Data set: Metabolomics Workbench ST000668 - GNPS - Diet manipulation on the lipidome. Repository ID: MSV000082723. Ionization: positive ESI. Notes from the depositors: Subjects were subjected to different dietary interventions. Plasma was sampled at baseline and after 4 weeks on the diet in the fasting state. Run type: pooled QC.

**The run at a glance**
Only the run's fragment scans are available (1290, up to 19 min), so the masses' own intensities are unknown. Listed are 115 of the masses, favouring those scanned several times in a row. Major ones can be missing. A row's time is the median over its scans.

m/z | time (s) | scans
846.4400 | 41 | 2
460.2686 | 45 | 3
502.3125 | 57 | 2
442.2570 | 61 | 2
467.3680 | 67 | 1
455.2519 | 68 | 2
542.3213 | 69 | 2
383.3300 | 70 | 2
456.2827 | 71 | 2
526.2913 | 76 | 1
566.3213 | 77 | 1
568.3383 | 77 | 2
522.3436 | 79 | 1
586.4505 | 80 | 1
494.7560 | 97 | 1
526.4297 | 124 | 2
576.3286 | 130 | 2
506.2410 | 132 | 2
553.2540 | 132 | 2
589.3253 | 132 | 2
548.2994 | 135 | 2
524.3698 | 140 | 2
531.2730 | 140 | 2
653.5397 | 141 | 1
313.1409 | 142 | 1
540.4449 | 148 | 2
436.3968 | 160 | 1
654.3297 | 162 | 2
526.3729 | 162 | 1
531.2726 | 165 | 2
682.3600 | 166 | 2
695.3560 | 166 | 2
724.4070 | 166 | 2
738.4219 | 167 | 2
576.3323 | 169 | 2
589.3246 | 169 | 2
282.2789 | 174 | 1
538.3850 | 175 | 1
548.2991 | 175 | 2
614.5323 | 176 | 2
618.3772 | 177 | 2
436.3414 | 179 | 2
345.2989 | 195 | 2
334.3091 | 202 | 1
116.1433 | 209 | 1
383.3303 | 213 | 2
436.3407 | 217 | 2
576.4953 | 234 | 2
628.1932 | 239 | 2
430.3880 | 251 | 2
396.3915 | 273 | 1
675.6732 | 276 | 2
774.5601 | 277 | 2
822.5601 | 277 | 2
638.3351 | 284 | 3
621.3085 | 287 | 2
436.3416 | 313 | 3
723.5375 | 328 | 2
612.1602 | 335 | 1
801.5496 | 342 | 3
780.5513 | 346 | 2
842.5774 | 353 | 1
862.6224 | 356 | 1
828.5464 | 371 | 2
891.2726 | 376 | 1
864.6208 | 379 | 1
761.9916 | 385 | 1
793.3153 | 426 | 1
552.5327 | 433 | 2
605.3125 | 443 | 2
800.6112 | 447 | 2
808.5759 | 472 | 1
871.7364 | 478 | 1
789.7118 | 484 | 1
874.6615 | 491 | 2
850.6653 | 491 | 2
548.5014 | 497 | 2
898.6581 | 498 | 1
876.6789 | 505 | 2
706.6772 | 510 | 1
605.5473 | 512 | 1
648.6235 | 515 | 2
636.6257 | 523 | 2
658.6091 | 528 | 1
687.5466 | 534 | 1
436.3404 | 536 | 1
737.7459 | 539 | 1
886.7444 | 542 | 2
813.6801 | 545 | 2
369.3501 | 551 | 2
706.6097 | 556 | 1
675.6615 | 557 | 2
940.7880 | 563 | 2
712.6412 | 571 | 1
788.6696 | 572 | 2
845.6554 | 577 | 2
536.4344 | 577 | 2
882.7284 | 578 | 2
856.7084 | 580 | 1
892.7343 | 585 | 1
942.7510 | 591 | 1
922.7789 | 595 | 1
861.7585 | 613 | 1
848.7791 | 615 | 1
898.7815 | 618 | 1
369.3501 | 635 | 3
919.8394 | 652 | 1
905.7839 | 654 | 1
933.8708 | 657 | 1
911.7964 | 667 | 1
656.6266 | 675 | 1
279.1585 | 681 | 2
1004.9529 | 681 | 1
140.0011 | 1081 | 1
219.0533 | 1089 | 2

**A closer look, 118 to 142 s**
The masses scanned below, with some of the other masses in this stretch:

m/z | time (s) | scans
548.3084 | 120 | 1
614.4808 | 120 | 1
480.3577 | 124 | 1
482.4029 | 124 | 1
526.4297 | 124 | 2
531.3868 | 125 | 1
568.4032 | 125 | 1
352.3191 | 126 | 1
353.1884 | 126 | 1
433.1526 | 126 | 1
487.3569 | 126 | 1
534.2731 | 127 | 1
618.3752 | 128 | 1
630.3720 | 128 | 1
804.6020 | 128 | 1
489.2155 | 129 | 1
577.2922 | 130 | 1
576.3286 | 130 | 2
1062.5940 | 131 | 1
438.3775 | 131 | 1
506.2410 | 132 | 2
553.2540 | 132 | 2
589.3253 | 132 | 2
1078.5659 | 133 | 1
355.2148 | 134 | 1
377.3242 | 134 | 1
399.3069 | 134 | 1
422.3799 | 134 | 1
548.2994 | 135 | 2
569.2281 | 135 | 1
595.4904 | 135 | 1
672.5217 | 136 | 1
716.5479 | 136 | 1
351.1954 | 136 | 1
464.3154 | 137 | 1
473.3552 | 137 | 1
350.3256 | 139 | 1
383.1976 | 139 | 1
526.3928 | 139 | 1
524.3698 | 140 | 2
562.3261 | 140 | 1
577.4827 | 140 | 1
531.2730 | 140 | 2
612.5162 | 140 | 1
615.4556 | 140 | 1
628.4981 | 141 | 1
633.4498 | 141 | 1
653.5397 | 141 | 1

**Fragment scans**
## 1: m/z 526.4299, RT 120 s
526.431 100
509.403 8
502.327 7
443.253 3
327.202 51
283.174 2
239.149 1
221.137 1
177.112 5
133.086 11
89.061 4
C27H60NO8+; most likely C27H56O8 as [M+NH4]+. No structure assigned. Class: Organooxygen compounds.
Peaks:
  526.431 = C27H60NO8+ precursor
  509.403 = C27H57O8+ (NH3 lost)
  327.202 = C14H31O8+ (C13H29N lost)

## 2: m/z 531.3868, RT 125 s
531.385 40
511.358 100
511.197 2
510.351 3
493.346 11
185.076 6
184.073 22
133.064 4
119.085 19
Appears at about the same time as scan 1, and together they fit one molecule, C27H56O8, as [M+NH4]+ there and [M+Na]+ here. So this ion is probably C27H56NaO8+.

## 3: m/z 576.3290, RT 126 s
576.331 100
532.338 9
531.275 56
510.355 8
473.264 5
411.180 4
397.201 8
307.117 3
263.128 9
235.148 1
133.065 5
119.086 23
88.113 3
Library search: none. No formula scored well. Precursor loses C2H7N to 531.275. Small ions: 119.086 C9H11+, 88.113 C5H14N+.

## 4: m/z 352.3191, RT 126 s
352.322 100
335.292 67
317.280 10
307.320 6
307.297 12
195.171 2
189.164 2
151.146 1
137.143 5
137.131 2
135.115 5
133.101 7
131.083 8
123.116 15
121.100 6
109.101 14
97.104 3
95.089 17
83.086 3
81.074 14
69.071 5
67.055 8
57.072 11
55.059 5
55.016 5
C22H42NO2+; most likely C22H38O2 as [M+NH4]+. No structure assigned. Class: Fatty Acyls.
Peaks:
  352.322 = C22H42NO2+ precursor
  335.292 = C22H39O2+ (NH3 lost)
  307.297 = C21H39O+ (CH3NO lost)
  133.101 = C10H13+
  123.116 = C9H15+
  121.100 = C9H13+
  109.101 = C8H13+
  83.086 = C6H11+
  69.071 = C5H9+
  67.055 = C5H7+

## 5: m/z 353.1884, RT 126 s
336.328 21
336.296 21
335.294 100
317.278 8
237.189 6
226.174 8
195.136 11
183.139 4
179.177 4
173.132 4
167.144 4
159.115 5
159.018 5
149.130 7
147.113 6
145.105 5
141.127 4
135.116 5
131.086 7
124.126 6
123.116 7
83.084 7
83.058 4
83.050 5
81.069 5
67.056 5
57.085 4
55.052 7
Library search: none. No formula scored well. Small ions: 131.086 C10H11+, 83.084 C6H11+.

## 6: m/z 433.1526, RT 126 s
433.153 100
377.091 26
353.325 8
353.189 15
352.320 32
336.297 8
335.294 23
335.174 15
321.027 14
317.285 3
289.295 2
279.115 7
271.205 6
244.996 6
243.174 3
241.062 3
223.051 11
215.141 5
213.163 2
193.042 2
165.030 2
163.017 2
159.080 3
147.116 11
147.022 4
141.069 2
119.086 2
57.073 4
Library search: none. No formula scored well. Precursor loses C4H8 to 377.091, HPO3 to 353.189. Small ions: 119.086 C9H11+.

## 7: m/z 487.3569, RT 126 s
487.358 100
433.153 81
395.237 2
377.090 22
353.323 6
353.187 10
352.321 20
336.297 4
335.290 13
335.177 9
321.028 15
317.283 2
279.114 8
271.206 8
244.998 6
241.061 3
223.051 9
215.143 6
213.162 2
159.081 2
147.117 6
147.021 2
Composition C25H52NaO7+; not identified further. This ion alone may not settle the call.

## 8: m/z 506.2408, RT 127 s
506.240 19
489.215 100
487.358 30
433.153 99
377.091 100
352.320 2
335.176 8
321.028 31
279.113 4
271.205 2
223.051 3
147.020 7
C23H42NO7P2+; most likely C23H38O7P2 as [M+NH4]+. No structure assigned.
Ranked candidates for C23H38O7P2 [M+NH4]+:
  CC(C)(C)c1cc(C(C)(C)C)c(OP2OCC3(CO2)COP(=O)(O)OC3)c(C(C)(C)C)c1 (in silico), p=0.18
  not listed, p=0.82
Peaks:
  506.240 = C23H42NO7P2+ precursor
  489.215 = C23H39O7P2+ (NH3 lost)
  433.153 = C19H31O7P2+ (C4H11N lost)
  377.091 = C15H23O7P2+ (C8H19N lost)
  321.028 = C11H15O7P2+ (C12H27N lost)
  147.020 = C5H8O3P+

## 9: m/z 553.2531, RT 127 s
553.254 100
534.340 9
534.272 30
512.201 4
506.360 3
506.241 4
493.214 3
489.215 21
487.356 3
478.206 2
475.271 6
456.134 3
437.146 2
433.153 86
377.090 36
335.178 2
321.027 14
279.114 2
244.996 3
Tentative composition C33H38NaO6+. This ion alone may not settle the call. Much of the strong signal is not assigned to this ion.

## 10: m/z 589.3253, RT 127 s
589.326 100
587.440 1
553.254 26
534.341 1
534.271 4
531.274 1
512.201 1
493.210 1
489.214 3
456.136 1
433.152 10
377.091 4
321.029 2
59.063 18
Tentative composition C35H45N2O6+. This ion alone may not settle the call.

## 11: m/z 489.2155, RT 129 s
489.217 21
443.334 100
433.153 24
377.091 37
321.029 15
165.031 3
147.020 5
Comes out with scan 8, and together they fit one molecule, C23H38O7P2, as [M+NH4]+ there and [M+H]+ here. That would make the ion C23H39O7P2+.

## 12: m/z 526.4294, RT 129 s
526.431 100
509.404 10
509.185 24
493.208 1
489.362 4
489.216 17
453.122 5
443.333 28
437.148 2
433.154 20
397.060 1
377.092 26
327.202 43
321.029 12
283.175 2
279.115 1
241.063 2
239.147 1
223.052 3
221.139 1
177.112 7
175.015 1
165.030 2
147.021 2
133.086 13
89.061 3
C27H60NO8+; most likely C27H56O8 as [M+NH4]+. No structure assigned.

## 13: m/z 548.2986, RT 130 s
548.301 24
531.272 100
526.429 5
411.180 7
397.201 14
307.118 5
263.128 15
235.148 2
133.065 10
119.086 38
C33H42NO6+; most likely C33H38O6 as [M+NH4]+. No structure assigned.
Peaks:
  548.301 = C33H42NO6+ precursor
  531.272 = C33H39O6+ (NH3 lost)
  411.180 = C24H27O6+ (C9H15N lost)
  397.201 = C24H29O5+ (C9H13NO lost)
  307.118 = C16H19O6+
  263.128 = C15H19O4+
  133.065 = C9H9O+
  119.086 = C9H11+

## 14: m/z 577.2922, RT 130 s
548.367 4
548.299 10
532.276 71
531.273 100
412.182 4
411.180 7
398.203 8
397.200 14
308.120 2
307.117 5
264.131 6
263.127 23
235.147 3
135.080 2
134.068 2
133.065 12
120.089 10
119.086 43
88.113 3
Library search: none. No formula scored well. Precursor loses CH3NO to 532.276. Small ions: 119.086 C9H11+.

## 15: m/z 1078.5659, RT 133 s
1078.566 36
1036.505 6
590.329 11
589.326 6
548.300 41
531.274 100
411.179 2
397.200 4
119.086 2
Comes out with scan 13, and the two masses fit one molecule, C33H38O6, as [M+NH4]+ there and [2M+NH4]+ here. So this ion is probably C66H80NO12+.

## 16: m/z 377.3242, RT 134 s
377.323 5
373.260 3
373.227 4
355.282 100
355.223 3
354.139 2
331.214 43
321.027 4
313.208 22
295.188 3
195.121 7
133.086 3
Composition C21H45O5+; not identified further. This ion alone may not settle the call. Much of the strong signal is not assigned to this ion.

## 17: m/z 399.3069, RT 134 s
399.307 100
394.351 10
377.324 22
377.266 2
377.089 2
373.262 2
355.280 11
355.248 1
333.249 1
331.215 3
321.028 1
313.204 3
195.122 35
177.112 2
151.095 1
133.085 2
C21H44NaO5+; most likely C21H44O5 as [M+Na]+. No structure assigned. Class: Organooxygen compounds. This ion alone may not settle the call.
Peaks:
  399.307 = C21H44NaO5+ precursor
  355.280 = C19H40NaO4+ (C2H4O lost)
  195.122 = C8H19O5+

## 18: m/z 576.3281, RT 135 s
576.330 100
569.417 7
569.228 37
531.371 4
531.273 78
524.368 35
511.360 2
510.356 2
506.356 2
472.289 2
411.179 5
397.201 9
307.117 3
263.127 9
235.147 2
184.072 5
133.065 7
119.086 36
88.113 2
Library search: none. No formula scored well. Precursor loses C2H7N to 531.273. Small ions: 119.086 C9H11+.

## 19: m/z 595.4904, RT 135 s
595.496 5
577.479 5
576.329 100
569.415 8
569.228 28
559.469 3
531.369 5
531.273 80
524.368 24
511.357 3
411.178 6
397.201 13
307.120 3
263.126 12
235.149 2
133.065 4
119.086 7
Tentative composition C36H67O6+. This ion alone may not settle the call. Much of the strong signal is not assigned to this ion.

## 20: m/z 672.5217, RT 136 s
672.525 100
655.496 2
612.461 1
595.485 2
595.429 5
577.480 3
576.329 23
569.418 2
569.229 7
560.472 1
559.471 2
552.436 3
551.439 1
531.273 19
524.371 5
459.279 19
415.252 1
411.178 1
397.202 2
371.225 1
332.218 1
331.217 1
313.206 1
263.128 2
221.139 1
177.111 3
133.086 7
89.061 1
Tentative composition C34H74NO11+. This scan alone may not settle the call.

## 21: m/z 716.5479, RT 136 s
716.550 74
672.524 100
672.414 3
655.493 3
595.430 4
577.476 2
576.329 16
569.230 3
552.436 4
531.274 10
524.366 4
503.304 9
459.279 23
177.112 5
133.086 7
Tentative composition C36H78NO12+.

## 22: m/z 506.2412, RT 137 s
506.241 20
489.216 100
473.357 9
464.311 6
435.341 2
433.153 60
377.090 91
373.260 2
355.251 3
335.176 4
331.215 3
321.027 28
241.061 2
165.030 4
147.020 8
Tentative composition C23H42NO7P2+.
Peaks:
  506.241 = C23H42NO7P2+ precursor
  489.216 = C23H39O7P2+ (NH3 lost)
  433.153 = C19H31O7P2+ (C4H11N lost)
  377.090 = C15H23O7P2+ (C8H19N lost)
  321.027 = C11H15O7P2+ (C12H27N lost)
  147.020 = C5H8O3P+

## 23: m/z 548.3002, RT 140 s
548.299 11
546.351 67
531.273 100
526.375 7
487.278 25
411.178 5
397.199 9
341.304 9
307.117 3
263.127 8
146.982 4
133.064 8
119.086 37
C33H42NO6+; most likely C33H38O6 as [M+NH4]+. No structure assigned. This scan alone may not settle the call.
Peaks:
  548.299 = C33H42NO6+ precursor
  531.273 = C33H39O6+ (NH3 lost)
  411.178 = C24H27O6+ (C9H15N lost)
  397.199 = C24H29O5+ (C9H13NO lost)
  263.127 = C15H19O4+
  133.064 = C9H9O+
  119.086 = C9H11+

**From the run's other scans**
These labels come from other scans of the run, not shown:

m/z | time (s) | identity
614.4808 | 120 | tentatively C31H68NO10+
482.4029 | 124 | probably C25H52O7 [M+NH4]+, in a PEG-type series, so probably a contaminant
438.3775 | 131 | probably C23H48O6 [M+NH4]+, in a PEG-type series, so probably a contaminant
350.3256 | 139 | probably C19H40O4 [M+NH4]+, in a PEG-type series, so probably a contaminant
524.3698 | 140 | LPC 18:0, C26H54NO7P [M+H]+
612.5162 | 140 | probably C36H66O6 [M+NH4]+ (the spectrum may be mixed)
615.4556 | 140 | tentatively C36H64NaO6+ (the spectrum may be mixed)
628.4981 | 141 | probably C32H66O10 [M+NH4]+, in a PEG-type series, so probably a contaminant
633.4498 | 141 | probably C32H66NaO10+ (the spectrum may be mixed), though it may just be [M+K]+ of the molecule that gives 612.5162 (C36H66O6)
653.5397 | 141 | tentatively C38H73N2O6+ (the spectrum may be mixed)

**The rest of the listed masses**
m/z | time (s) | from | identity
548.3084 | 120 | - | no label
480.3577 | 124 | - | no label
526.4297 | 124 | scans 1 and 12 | probably C27H56O8 [M+NH4]+, in a PEG-type series, so probably a contaminant
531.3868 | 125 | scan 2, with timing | probably [M+Na]+ of the molecule that gives 526.4297 (C27H56O8), in a PEG-type series, so probably a contaminant
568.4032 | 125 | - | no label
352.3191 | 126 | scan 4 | probably C22H38O2 [M+NH4]+
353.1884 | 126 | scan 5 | no label
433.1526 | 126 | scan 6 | no label
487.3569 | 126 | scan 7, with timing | probably [M+Na]+ of the molecule that gives 482.4029 (C25H52O7), in a PEG-type series, so probably a contaminant
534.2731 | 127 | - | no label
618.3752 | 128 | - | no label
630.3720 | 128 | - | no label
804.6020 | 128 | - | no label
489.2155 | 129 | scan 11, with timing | probably [M+H]+ of the molecule that gives 506.2410 (C23H38O7P2)
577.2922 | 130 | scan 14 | no label
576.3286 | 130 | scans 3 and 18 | no label
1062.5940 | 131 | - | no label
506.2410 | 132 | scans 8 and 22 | probably C23H38O7P2 [M+NH4]+
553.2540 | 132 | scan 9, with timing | probably [M+Na]+ of the molecule that gives 548.2994 (C33H38O6)
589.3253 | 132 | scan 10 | tentatively C35H45N2O6+
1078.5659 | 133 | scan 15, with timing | probably [2M+NH4]+ of the molecule that gives 548.2994 (C33H38O6)
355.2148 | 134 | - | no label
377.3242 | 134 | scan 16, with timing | probably [M+H]+ of the molecule that gives 399.3069 (C21H44O5)
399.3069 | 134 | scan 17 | probably C21H44O5 [M+Na]+
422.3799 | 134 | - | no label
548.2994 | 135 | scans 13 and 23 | probably C33H38O6 [M+NH4]+
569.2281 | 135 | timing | probably [M+K]+ of the molecule that gives 548.2994 (C33H38O6)
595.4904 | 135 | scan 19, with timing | probably [M+H]+ of the molecule that gives 612.5162 (C36H66O6)
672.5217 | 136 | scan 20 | tentatively C34H74NO11+, in a PEG-type series, so probably a contaminant
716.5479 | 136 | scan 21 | tentatively C36H78NO12+, in a PEG-type series, so probably a contaminant
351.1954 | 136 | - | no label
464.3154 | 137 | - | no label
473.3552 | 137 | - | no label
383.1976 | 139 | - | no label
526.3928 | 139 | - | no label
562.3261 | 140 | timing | probably [M+K]+ of the molecule that gives 524.3698 (LPC 18:0)
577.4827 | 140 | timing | probably [M+H-H2O]+ of the molecule that gives 612.5162 (C36H66O6)
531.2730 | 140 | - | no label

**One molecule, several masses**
- At 124 s, 2 masses probably come from one molecule, C25H52O7, in a PEG-type series, so probably a contaminant: 482.4029 [M+NH4]+ and 487.3569 [M+Na]+.
- At 124 s, 2 masses probably come from one molecule, C27H56O8, in a PEG-type series, so probably a contaminant: 526.4297 [M+NH4]+ and 531.3868 [M+Na]+.
- At 132 s, 2 masses probably come from one molecule, C23H38O7P2: 506.2410 [M+NH4]+ and 489.2155 [M+H]+.
- At 134 s, 2 masses probably come from one molecule, C21H44O5: 399.3069 [M+Na]+ and 377.3242 [M+H]+.
- At 135 s, 4 masses probably come from one molecule, C33H38O6: 548.2994 [M+NH4]+, 553.2540 [M+Na]+, 569.2281 [M+K]+ and 1078.5659 [2M+NH4]+.
- At 140 s, 2 masses probably come from one molecule, LPC 18:0 (C26H54NO7P): 524.3698 [M+H]+ and 562.3261 [M+K]+.
- At 140 s, 3 masses probably come from one molecule, C36H66O6: 612.5162 [M+NH4]+, 595.4904 [M+H]+ and 577.4827 [M+H-H2O]+.